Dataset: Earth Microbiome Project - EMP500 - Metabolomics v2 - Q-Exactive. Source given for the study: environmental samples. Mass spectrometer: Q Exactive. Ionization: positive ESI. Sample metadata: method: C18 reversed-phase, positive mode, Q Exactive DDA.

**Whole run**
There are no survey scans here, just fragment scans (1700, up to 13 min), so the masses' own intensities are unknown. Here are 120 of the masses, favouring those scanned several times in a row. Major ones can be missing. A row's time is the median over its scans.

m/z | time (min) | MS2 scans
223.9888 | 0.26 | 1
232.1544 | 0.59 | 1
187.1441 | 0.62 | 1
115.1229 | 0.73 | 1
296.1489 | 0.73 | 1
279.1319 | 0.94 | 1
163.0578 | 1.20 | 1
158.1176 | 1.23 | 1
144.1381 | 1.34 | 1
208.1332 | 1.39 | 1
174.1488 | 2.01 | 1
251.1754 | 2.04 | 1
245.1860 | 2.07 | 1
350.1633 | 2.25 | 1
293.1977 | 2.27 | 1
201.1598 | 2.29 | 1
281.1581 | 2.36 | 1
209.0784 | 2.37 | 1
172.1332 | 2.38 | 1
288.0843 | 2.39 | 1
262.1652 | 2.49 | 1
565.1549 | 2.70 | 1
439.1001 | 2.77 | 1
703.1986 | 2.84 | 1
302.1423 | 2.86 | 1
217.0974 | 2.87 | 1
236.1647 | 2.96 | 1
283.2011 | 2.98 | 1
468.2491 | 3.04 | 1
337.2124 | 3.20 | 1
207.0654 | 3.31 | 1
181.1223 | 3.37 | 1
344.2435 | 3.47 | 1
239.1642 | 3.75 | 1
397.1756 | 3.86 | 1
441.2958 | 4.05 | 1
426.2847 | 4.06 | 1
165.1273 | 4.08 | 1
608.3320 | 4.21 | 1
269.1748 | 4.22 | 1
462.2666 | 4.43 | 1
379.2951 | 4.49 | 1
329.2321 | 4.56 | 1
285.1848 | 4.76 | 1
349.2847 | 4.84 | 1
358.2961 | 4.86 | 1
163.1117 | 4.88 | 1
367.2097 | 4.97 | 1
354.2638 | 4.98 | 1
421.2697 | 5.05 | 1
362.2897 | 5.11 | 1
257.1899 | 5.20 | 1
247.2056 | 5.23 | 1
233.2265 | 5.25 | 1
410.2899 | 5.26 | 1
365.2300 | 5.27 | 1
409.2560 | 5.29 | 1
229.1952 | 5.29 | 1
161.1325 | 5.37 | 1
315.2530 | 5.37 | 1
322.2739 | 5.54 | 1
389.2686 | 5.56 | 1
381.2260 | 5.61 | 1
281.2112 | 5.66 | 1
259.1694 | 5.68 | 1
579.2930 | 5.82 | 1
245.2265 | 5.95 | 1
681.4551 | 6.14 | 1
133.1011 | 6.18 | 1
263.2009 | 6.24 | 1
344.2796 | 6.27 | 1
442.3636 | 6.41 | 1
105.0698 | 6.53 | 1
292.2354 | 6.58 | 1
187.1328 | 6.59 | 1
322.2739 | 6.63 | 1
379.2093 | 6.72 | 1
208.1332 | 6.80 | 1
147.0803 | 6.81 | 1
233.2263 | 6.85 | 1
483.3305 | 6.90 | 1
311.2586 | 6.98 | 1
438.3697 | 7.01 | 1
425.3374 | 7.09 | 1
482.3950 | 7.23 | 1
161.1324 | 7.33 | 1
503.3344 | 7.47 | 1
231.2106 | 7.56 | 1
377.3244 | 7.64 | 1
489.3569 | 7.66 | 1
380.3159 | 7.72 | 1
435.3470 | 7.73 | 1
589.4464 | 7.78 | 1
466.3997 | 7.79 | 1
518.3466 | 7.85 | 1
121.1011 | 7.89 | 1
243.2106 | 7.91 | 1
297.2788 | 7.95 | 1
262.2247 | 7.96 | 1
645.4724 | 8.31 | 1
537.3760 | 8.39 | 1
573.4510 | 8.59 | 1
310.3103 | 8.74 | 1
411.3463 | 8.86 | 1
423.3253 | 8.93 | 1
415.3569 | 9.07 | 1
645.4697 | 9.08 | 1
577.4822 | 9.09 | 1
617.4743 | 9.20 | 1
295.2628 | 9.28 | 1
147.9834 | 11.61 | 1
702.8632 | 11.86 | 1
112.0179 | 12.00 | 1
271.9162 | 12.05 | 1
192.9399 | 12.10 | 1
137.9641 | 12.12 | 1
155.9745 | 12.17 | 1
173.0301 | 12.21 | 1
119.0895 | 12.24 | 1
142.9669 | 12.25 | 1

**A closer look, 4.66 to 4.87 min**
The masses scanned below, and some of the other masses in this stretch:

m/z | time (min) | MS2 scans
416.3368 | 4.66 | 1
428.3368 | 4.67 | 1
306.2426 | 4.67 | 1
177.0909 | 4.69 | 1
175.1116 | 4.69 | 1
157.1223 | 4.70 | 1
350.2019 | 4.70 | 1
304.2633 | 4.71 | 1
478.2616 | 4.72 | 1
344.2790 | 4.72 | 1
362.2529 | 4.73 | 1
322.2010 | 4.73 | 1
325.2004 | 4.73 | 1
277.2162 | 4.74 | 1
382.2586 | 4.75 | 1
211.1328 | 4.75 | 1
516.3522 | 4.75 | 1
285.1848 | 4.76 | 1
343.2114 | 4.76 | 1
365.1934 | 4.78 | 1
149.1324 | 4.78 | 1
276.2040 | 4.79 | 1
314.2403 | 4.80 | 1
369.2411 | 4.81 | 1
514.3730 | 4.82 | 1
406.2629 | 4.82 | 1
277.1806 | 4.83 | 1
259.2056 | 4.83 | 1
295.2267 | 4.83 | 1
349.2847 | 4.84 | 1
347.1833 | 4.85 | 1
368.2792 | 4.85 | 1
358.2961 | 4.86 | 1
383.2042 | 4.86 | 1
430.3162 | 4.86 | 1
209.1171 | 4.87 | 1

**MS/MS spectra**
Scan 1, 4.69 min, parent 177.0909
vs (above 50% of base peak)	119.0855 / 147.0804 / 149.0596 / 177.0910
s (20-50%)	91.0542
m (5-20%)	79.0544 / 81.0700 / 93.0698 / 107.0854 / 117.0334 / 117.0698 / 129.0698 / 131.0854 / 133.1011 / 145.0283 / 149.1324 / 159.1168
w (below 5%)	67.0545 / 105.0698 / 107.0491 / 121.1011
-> The ion is C11H13O2+.
Assigned peaks: 67.0545 = C5H7+ (C6H6O2 lost); 79.0544 = C6H7+ (C5H6O2 lost); 81.0700 = C6H9+ (C5H4O2 lost); 91.0542 = C7H7+ (C4H6O2 lost); 93.0698 = C7H9+ (C4H4O2 lost); 105.0698 = C8H9+ (C3H4O2 lost); 107.0491 = C7H7O+ (C4H6O lost); 107.0854 = C8H11+ (C3H2O2 lost); 117.0334 = C8H5O+ (C3H8O lost); 117.0698 = C9H9+ (C2H4O2 lost); 119.0855 = C9H11+ (C2H2O2 lost); 129.0698 = C10H9+ (CH4O2 lost); 131.0854 = C10H11+ (CH2O2 lost); 147.0804 = C10H11O+ (CH2O lost); 149.0596 = C9H9O2+ (C2H4 lost); 177.0910 = C11H13O2+ (precursor)

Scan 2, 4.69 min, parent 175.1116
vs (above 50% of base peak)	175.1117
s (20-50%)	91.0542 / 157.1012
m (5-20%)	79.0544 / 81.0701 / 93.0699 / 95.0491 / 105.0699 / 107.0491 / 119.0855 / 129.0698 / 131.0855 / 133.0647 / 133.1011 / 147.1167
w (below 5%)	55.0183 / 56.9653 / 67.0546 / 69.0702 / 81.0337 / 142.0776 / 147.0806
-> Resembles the [M+H-2H2O]+ spectrum of Dihydrojasmonic Acid (CCCCCC1C(=O)CCC1CC(=O)O, m/z 177.1274); the precursor differs by -H2. That gives C12H15O+. Treat the relationship as a lead only.
Assigned peaks: 55.0183 = C3H3O+ (C9H12 lost); 67.0546 = C5H7+ (C7H8O lost); 69.0702 = C5H9+ (C7H6O lost); 79.0544 = C6H7+ (C6H8O lost); 81.0337 = C5H5O+ (C7H10 lost); 81.0701 = C6H9+ (C6H6O lost); 91.0542 = C7H7+ (C5H8O lost); 93.0699 = C7H9+ (C5H6O lost); 95.0491 = C6H7O+ (C6H8 lost); 105.0699 = C8H9+ (C4H6O lost); 107.0491 = C7H7O+ (C5H8 lost); 119.0855 = C9H11+ (C3H4O lost); 129.0698 = C10H9+ (C2H6O lost); 131.0855 = C10H11+ (C2H4O lost); 133.0647 = C9H9O+ (C3H6 lost); 142.0776 = C11H10+•; 147.0806 = C10H11O+ (C2H4 lost); 147.1167 = C11H15+ (CO lost); 157.1012 = C12H13+ (H2O lost); 175.1117 = C12H15O+ (precursor)

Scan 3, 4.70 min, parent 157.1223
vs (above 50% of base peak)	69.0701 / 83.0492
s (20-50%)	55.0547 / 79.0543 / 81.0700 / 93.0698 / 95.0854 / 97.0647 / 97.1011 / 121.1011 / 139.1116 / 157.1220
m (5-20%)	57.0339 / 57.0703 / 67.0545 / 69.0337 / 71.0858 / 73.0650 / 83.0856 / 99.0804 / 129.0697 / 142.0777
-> Ion C9H17O2+, likely [M+H]+ of C9H16O2; structure open. Class: Lactones.
Assigned peaks: 55.0547 = C4H7+ (C5H10O2 lost); 57.0339 = C3H5O+ (C6H12O lost); 57.0703 = C4H9+ (C5H8O2 lost); 67.0545 = C5H7+ (C4H10O2 lost); 69.0337 = C4H5O+ (C5H12O lost); 69.0701 = C5H9+ (C4H8O2 lost); 71.0858 = C5H11+ (C4H6O2 lost); 73.0650 = C4H9O+ (C5H8O lost); 79.0543 = C6H7+; 81.0700 = C6H9+ (C3H8O2 lost); 83.0492 = C5H7O+ (C4H10O lost); 83.0856 = C6H11+ (C3H6O2 lost); 93.0698 = C7H9+; 95.0854 = C7H11+ (C2H6O2 lost); 97.0647 = C6H9O+ (C3H8O lost); 97.1011 = C7H13+ (C2H4O2 lost); 99.0804 = C6H11O+ (C3H6O lost); 139.1116 = C9H15O+ (H2O lost); 157.1220 = C9H17O2+ (precursor)
Structure candidates for C9H16O2 [M+H]+, most likely first: Hept-trans-2-en-1-yl acetate, CCCCC=CCOC(C)=O (7%); hex-2-en-1-yl propanoate, CCCC=CCOC(=O)CC (6%); Delta-nonalactone, CCCCC1CCCC(=O)O1 (4%); Allyl hexanoate, C=CCOC(=O)CCCCC (3%); something else (80%)

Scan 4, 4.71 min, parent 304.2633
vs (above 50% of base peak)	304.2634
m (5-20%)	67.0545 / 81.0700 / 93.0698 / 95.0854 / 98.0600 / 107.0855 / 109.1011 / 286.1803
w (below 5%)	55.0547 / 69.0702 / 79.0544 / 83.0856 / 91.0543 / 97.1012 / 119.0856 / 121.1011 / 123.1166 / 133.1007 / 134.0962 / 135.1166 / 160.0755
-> Tentative composition C20H34NO+.
Assigned peaks: 55.0547 = C4H7+; 67.0545 = C5H7+; 69.0702 = C5H9+; 79.0544 = C6H7+; 81.0700 = C6H9+; 83.0856 = C6H11+; 91.0543 = C7H7+; 93.0698 = C7H9+; 95.0854 = C7H11+; 97.1012 = C7H13+; 98.0600 = C5H8NO+; 107.0855 = C8H11+ (C12H23NO lost); 109.1011 = C8H13+ (C12H21NO lost); 119.0856 = C9H11+ (C11H23NO lost); 123.1166 = C9H15+ (C11H19NO lost); 134.0962 = C9H12N+ (C11H22O lost); 135.1166 = C10H15+ (C10H19NO lost); 304.2634 = C20H34NO+ (precursor)

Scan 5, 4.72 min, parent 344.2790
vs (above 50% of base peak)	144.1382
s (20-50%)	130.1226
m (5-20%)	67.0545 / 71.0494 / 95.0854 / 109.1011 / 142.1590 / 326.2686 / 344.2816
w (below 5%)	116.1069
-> The ion is C19H38NO4+.
Assigned peaks: 67.0545 = C5H7+; 71.0494 = C4H7O+; 95.0854 = C7H11+; 109.1011 = C8H13+; 116.1069 = C6H14NO+; 130.1226 = C7H16NO+; 142.1590 = C9H20N+; 144.1382 = C8H18NO+; 326.2686 = C19H36NO3+ (H2O lost); 344.2816 = C19H38NO4+ (precursor)

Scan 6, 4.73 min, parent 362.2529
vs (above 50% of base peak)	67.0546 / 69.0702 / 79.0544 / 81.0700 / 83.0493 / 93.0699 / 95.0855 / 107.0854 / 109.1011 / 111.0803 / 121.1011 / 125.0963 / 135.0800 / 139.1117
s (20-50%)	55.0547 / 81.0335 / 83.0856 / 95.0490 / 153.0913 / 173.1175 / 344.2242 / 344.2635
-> The ion is C18H36NO6+.
Assigned peaks: 55.0547 = C4H7+; 67.0546 = C5H7+; 69.0702 = C5H9+; 79.0544 = C6H7+; 81.0335 = C5H5O+; 81.0700 = C6H9+; 83.0493 = C5H7O+; 83.0856 = C6H11+; 93.0699 = C7H9+; 95.0490 = C6H7O+; 95.0855 = C7H11+; 107.0854 = C8H11+; 109.1011 = C8H13+; 111.0803 = C7H11O+; 125.0963 = C8H13O+; 135.0800 = C9H11O+; 139.1117 = C9H15O+; 153.0913 = C9H13O2+; 173.1175 = C9H17O3+ (C9H19NO3 lost)

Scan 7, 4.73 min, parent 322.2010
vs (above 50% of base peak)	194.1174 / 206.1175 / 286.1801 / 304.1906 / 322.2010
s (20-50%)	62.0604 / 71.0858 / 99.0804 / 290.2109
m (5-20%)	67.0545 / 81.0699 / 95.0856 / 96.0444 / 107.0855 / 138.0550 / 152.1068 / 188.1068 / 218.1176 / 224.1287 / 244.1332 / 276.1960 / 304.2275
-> The ion is C18H28NO4+.
Assigned peaks: 62.0604 = C2H8NO+; 67.0545 = C5H7+; 71.0858 = C5H11+; 81.0699 = C6H9+; 95.0856 = C7H11+; 96.0444 = C5H6NO+; 99.0804 = C6H11O+; 107.0855 = C8H11+; 138.0550 = C7H8NO2+ (C11H20O2 lost); 152.1068 = C9H14NO+ (C9H14O3 lost); 188.1068 = C12H14NO+ (C6H14O3 lost); 194.1174 = C11H16NO2+ (C7H12O2 lost); 206.1175 = C12H16NO2+ (C6H12O2 lost); 218.1176 = C13H16NO2+ (C5H12O2 lost); 224.1287 = C12H18NO3+ (C6H10O lost); 244.1332 = C15H18NO2+; 276.1960 = C17H26NO2+ (CH2O2 lost); 286.1801 = C18H24NO2+ (2 H2O lost); 304.1906 = C18H26NO3+ (H2O lost); 322.2010 = C18H28NO4+ (precursor)
Structure candidates for C18H27NO4 [M+H]+, most likely first: 7-[5-[(E)-3-oxooct-1-enyl]-1,3-oxazol-4-yl]heptanoic acid, CCCCCC(=O)C=Cc1ocnc1CCCCCCC(=O)O (45%); something else (55%)

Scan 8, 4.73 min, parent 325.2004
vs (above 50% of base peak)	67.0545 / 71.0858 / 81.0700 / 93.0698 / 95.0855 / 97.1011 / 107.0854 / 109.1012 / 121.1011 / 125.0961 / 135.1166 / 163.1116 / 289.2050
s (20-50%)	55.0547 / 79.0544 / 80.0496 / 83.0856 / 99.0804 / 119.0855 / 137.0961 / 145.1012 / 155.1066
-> The ion is C18H29O5+.
Assigned peaks: 55.0547 = C4H7+; 67.0545 = C5H7+; 71.0858 = C5H11+; 79.0544 = C6H7+; 81.0700 = C6H9+; 83.0856 = C6H11+; 93.0698 = C7H9+; 95.0855 = C7H11+; 97.1011 = C7H13+; 99.0804 = C6H11O+; 107.0854 = C8H11+; 109.1012 = C8H13+; 119.0855 = C9H11+; 125.0961 = C8H13O+; 135.1166 = C10H15+ (C8H14O5 lost); 137.0961 = C9H13O+ (C9H16O4 lost); 145.1012 = C11H13+ (C7H16O5 lost); 155.1066 = C9H15O2+ (C9H14O3 lost); 163.1116 = C11H15O+ (C7H14O4 lost)

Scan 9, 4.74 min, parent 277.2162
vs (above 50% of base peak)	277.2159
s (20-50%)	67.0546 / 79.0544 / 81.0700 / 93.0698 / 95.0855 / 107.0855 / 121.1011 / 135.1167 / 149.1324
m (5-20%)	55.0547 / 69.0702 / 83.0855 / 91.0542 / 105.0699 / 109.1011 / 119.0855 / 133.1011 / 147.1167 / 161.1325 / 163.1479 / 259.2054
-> The ion is C18H29O2+.
Assigned peaks: 55.0547 = C4H7+; 67.0546 = C5H7+; 69.0702 = C5H9+; 79.0544 = C6H7+ (C12H22O2 lost); 81.0700 = C6H9+ (C12H20O2 lost); 83.0855 = C6H11+ (C12H18O2 lost); 91.0542 = C7H7+ (C11H22O2 lost); 93.0698 = C7H9+ (C11H20O2 lost); 95.0855 = C7H11+ (C11H18O2 lost); 105.0699 = C8H9+ (C10H20O2 lost); 107.0855 = C8H11+ (C10H18O2 lost); 109.1011 = C8H13+ (C10H16O2 lost); 119.0855 = C9H11+ (C9H18O2 lost); 135.1167 = C10H15+ (C8H14O2 lost); 147.1167 = C11H15+ (C7H14O2 lost); 149.1324 = C11H17+ (C7H12O2 lost); 161.1325 = C12H17+ (C6H12O2 lost); 163.1479 = C12H19+ (C6H10O2 lost); 259.2054 = C18H27O+ (H2O lost); 277.2159 = C18H29O2+ (precursor)

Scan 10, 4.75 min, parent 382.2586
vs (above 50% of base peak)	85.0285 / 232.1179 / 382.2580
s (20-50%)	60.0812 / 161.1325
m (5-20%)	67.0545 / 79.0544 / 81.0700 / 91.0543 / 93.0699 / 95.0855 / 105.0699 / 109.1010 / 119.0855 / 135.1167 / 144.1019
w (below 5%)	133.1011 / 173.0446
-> Lipid: CAR 14:3;O (C21H35NO5, [M+H]+).
Assigned peaks: 60.0812 = C3H10N+; 67.0545 = C5H7+; 79.0544 = C6H7+; 81.0700 = C6H9+; 85.0285 = C4H5O2+; 91.0543 = C7H7+; 93.0699 = C7H9+; 95.0855 = C7H11+; 105.0699 = C8H9+; 109.1010 = C8H13+; 119.0855 = C9H11+; 135.1167 = C10H15+; 144.1019 = C7H14NO2+; 161.1325 = C12H17+; 173.0446 = C7H9O5+; 232.1179 = C10H18NO5+ (C11H18 lost); 382.2580 = C21H36NO5+ (precursor)

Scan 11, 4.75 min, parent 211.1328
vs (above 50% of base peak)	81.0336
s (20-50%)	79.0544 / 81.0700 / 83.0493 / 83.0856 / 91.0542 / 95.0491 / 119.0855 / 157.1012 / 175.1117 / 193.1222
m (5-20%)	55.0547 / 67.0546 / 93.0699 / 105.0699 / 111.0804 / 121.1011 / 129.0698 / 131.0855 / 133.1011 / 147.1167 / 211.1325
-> The ion is C12H19O3+.
Assigned peaks: 55.0547 = C4H7+ (C8H12O3 lost); 67.0546 = C5H7+ (C7H12O3 lost); 79.0544 = C6H7+ (C6H12O3 lost); 81.0336 = C5H5O+ (C7H14O2 lost); 81.0700 = C6H9+ (C6H10O3 lost); 83.0493 = C5H7O+ (C7H12O2 lost); 83.0856 = C6H11+ (C6H8O3 lost); 91.0542 = C7H7+ (C5H12O3 lost); 93.0699 = C7H9+ (C5H10O3 lost); 95.0491 = C6H7O+ (C6H12O2 lost); 105.0699 = C8H9+ (C4H10O3 lost); 111.0804 = C7H11O+ (C5H8O2 lost); 119.0855 = C9H11+ (C3H8O3 lost); 129.0698 = C10H9+; 131.0855 = C10H11+; 147.1167 = C11H15+ (CH2O2 + H2O lost); 157.1012 = C12H13+ (3 H2O lost); 175.1117 = C12H15O+ (2 H2O lost); 193.1222 = C12H17O2+ (H2O lost); 211.1325 = C12H19O3+ (precursor)

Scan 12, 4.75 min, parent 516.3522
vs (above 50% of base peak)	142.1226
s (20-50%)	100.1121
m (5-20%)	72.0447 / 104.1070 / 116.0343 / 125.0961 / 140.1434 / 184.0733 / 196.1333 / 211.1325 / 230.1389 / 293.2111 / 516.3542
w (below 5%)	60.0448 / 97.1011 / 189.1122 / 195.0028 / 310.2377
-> Formula candidates: C27H50NO8+ 0.70. Under C27H50NO8+: peaks explained: 310.2377 C18H32NO3+, 293.2111 C18H29O3+, 230.1389 C11H20NO4+, 211.1325 C12H19O3+, 196.1333 C11H18NO2+, 189.1122 C9H17O4+, 125.0961 C8H13O+, 97.1011 C7H13+.

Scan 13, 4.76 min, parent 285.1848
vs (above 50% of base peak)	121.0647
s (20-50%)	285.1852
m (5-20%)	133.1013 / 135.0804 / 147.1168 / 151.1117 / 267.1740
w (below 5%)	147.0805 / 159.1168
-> Putatively Androsta-1,4-Dien-3,17-Dione (C19H24O2, [M+H]+): CC12C=CC(=O)C=C1CCC1C2CCC2(C)C(=O)CCC12 No standard was run, so an isomer is possible. Compound class: Steroids and steroid derivatives.
Assigned peaks: 121.0647 = C8H9O+ (C11H16O lost); 135.0804 = C9H11O+ (C10H14O lost); 147.0805 = C10H11O+ (C9H14O lost); 147.1168 = C11H15+ (C8H10O2 lost); 151.1117 = C10H15O+ (C9H10O lost); 159.1168 = C12H15+ (C7H10O2 lost); 267.1740 = C19H23O+ (H2O lost); 285.1852 = C19H25O2+ (precursor)

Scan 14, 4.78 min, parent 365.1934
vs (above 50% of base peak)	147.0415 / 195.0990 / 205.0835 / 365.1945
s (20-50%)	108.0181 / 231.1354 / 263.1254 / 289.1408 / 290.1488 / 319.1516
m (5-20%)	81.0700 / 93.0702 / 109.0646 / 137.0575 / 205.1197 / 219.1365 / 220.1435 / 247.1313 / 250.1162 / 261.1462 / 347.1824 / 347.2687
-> Ion C18H30NaO6+, likely [M+Na]+ of C18H30O6; structure open.
Assigned peaks: 81.0700 = C6H9+; 93.0702 = C7H9+; 109.0646 = C7H9O+; 137.0575 = C6H10NaO2+; 147.0415 = C7H8NaO2+; 195.0990 = C9H16NaO3+ (C9H14O3 lost); 205.0835 = C10H14NaO3+ (C8H16O3 lost); 205.1197 = C11H18NaO2+ (C7H12O4 lost); 231.1354 = C13H20NaO2+ (C5H10O4 lost); 247.1313 = C13H20NaO3+ (C5H10O3 lost); 261.1462 = C14H22NaO3+ (C4H8O3 lost); 263.1254 = C13H20NaO4+ (C5H10O2 lost); 289.1408 = C15H22NaO4+ (C3H8O2 lost); 290.1488 = C15H23NaO4+•; 319.1516 = C16H24NaO5+ (C2H6O lost); 347.1824 = C18H28NaO5+ (H2O lost); 365.1945 = C18H30NaO6+ (precursor)

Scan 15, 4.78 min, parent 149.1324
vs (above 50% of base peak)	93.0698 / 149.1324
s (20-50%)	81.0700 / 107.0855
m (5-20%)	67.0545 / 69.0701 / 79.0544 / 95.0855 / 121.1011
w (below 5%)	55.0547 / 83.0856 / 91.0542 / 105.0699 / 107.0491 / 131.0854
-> The ion is C11H17+.
Assigned peaks: 55.0547 = C4H7+ (C7H10 lost); 67.0545 = C5H7+ (C6H10 lost); 69.0701 = C5H9+ (C6H8 lost); 79.0544 = C6H7+ (C5H10 lost); 81.0700 = C6H9+ (C5H8 lost); 83.0856 = C6H11+ (C5H6 lost); 91.0542 = C7H7+ (C4H10 lost); 93.0698 = C7H9+ (C4H8 lost); 95.0855 = C7H11+ (C4H6 lost); 105.0699 = C8H9+ (C3H8 lost); 107.0855 = C8H11+ (C3H6 lost); 149.1324 = C11H17+ (precursor)

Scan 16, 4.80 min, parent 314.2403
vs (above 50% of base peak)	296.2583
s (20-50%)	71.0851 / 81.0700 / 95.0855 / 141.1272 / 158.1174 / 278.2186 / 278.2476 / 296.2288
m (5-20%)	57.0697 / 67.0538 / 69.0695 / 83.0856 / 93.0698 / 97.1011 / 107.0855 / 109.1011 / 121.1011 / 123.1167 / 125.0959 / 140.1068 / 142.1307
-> Tentative composition C18H33O4+. What was isolated is the M+1 isotope of that ion.

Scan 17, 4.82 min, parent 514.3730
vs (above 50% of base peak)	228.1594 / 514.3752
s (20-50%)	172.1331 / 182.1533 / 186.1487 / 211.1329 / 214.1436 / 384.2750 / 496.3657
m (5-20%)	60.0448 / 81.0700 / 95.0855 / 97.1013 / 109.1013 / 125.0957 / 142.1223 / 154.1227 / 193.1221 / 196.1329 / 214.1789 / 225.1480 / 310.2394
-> Tentative composition C28H52NO7+.
Assigned peaks: 60.0448 = C2H6NO+; 81.0700 = C6H9+; 95.0855 = C7H11+; 97.1013 = C7H13+; 109.1013 = C8H13+; 125.0957 = C8H13O+; 142.1223 = C8H16NO+; 154.1227 = C9H16NO+; 172.1331 = C9H18NO2+; 182.1533 = C11H20NO+; 186.1487 = C10H20NO2+; 193.1221 = C12H17O2+; 196.1329 = C11H18NO2+; 211.1329 = C12H19O3+; 214.1436 = C11H20NO3+; 225.1480 = C13H21O3+; 228.1594 = C12H22NO3+; 384.2750 = C21H38NO5+ (C7H14O2 lost); 514.3752 = C28H52NO7+ (precursor)

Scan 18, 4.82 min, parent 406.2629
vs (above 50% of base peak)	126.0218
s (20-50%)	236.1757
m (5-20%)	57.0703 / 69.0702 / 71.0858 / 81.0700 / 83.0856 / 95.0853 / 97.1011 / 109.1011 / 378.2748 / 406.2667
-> Ion C20H40NO5S+, likely [M+H]+ of C20H39NO5S; structure open.
Assigned peaks: 57.0703 = C4H9+; 69.0702 = C5H9+; 71.0858 = C5H11+; 81.0700 = C6H9+; 83.0856 = C6H11+; 95.0853 = C7H11+; 97.1011 = C7H13+; 109.1011 = C8H13+; 126.0218 = C2H8NO3S+; 406.2667 = C20H40NO5S+ (precursor)

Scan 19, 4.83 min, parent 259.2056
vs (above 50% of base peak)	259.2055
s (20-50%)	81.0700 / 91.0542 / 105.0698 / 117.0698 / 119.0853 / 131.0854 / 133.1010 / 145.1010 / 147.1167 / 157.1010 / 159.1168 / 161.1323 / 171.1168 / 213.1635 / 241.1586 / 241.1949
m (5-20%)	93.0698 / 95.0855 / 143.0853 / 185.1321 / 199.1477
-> Formula only (level 4): ion C18H27O+; adduct uncertain.
Assigned peaks: 81.0700 = C6H9+ (C12H18O lost); 91.0542 = C7H7+ (C11H20O lost); 93.0698 = C7H9+ (C11H18O lost); 95.0855 = C7H11+ (C11H16O lost); 105.0698 = C8H9+ (C10H18O lost); 117.0698 = C9H9+ (C9H18O lost); 119.0853 = C9H11+ (C9H16O lost); 131.0854 = C10H11+ (C8H16O lost); 143.0853 = C11H11+ (C7H16O lost); 145.1010 = C11H13+ (C7H14O lost); 147.1167 = C11H15+ (C7H12O lost); 157.1010 = C12H13+ (C6H14O lost); 159.1168 = C12H15+ (C6H12O lost); 161.1323 = C12H17+ (C6H10O lost); 171.1168 = C13H15+ (C5H12O lost); 185.1321 = C14H17+ (C4H10O lost); 199.1477 = C15H19+ (C3H8O lost); 213.1635 = C16H21+ (C2H6O lost); 241.1949 = C18H25+ (H2O lost); 259.2055 = C18H27O+ (precursor)

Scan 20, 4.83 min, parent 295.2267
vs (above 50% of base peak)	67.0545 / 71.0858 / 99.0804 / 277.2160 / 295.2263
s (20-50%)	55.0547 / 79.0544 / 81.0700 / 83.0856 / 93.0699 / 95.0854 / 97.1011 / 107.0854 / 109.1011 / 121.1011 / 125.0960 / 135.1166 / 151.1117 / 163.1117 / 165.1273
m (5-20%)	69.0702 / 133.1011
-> The ion is C18H31O3+.
Assigned peaks: 55.0547 = C4H7+; 67.0545 = C5H7+; 69.0702 = C5H9+; 71.0858 = C5H11+; 79.0544 = C6H7+; 81.0700 = C6H9+; 83.0856 = C6H11+; 93.0699 = C7H9+; 95.0854 = C7H11+; 97.1011 = C7H13+ (C11H18O3 lost); 99.0804 = C6H11O+ (C12H20O2 lost); 107.0854 = C8H11+ (C10H20O3 lost); 109.1011 = C8H13+ (C10H18O3 lost); 125.0960 = C8H13O+ (C10H18O2 lost); 135.1166 = C10H15+ (C8H16O3 lost); 151.1117 = C10H15O+ (C8H16O2 lost); 163.1117 = C11H15O+ (C7H16O2 lost); 165.1273 = C11H17O+ (C7H14O2 lost); 277.2160 = C18H29O2+ (H2O lost); 295.2263 = C18H31O3+ (precursor)

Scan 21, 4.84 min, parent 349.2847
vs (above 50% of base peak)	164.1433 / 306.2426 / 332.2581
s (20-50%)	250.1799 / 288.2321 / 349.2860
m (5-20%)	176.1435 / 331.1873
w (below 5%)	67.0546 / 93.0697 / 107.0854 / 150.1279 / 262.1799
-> The ion is C21H37N2O2+.
Assigned peaks: 67.0546 = C5H7+; 93.0697 = C7H9+; 107.0854 = C8H11+; 150.1279 = C10H16N+ (C11H21NO2 lost); 164.1433 = C11H18N+ (C10H19NO2 lost); 176.1435 = C12H18N+ (C9H19NO2 lost); 250.1799 = C15H24NO2+ (C6H13N lost); 262.1799 = C16H24NO2+ (C5H13N lost); 288.2321 = C19H30NO+ (C2H7NO lost); 306.2426 = C19H32NO2+ (C2H5N lost); 332.2581 = C21H34NO2+ (NH3 lost); 349.2860 = C21H37N2O2+ (precursor)

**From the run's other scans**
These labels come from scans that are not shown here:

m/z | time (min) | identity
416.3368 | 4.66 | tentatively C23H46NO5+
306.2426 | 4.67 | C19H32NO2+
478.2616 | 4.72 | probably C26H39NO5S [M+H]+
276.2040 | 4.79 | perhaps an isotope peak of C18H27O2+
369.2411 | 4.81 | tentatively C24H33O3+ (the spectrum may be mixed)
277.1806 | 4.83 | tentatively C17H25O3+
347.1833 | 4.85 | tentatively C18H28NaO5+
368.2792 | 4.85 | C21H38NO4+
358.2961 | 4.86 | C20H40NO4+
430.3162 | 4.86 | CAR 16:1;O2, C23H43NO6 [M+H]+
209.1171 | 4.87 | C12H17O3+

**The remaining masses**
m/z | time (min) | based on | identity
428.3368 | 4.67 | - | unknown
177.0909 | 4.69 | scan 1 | C11H13O2+
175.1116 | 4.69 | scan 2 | C12H15O+
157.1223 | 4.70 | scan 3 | probably C9H16O2 [M+H]+
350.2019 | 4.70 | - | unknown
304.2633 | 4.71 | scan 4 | tentatively C20H34NO+
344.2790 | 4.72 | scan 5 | C19H38NO4+
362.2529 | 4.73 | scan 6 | C18H36NO6+
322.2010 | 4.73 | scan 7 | C18H28NO4+
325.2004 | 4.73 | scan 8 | C18H29O5+
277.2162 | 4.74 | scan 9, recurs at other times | C18H29O2+ (perhaps background, or a peak's tail)
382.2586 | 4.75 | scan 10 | CAR 14:3;O, C21H35NO5 [M+H]+
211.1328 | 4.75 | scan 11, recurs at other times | C12H19O3+ (perhaps background, or a peak's tail)
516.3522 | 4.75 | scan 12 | unknown
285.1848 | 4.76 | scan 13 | putatively Androsta-1,4-Dien-3,17-Dione, C19H24O2 [M+H]+
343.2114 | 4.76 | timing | probably [M+H]+ of the molecule that gives 365.1934 (C18H30O6)
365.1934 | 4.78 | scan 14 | probably C18H30O6 [M+Na]+
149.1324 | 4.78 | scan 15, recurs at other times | C11H17+ (perhaps background, or a peak's tail)
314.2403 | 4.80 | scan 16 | perhaps an isotope peak of C18H33O4+
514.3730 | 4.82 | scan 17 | tentatively C28H52NO7+
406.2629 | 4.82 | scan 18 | probably C20H39NO5S [M+H]+
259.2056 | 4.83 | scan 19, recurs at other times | C18H27O+ (perhaps background, or a peak's tail)
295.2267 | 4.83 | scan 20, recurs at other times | C18H31O3+ (perhaps background, or a peak's tail)
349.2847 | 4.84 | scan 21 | C21H37N2O2+
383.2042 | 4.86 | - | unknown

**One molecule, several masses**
- At 4.78 min, 2 masses probably come from one molecule, C18H30O6: 365.1934 [M+Na]+ and 343.2114 [M+H]+.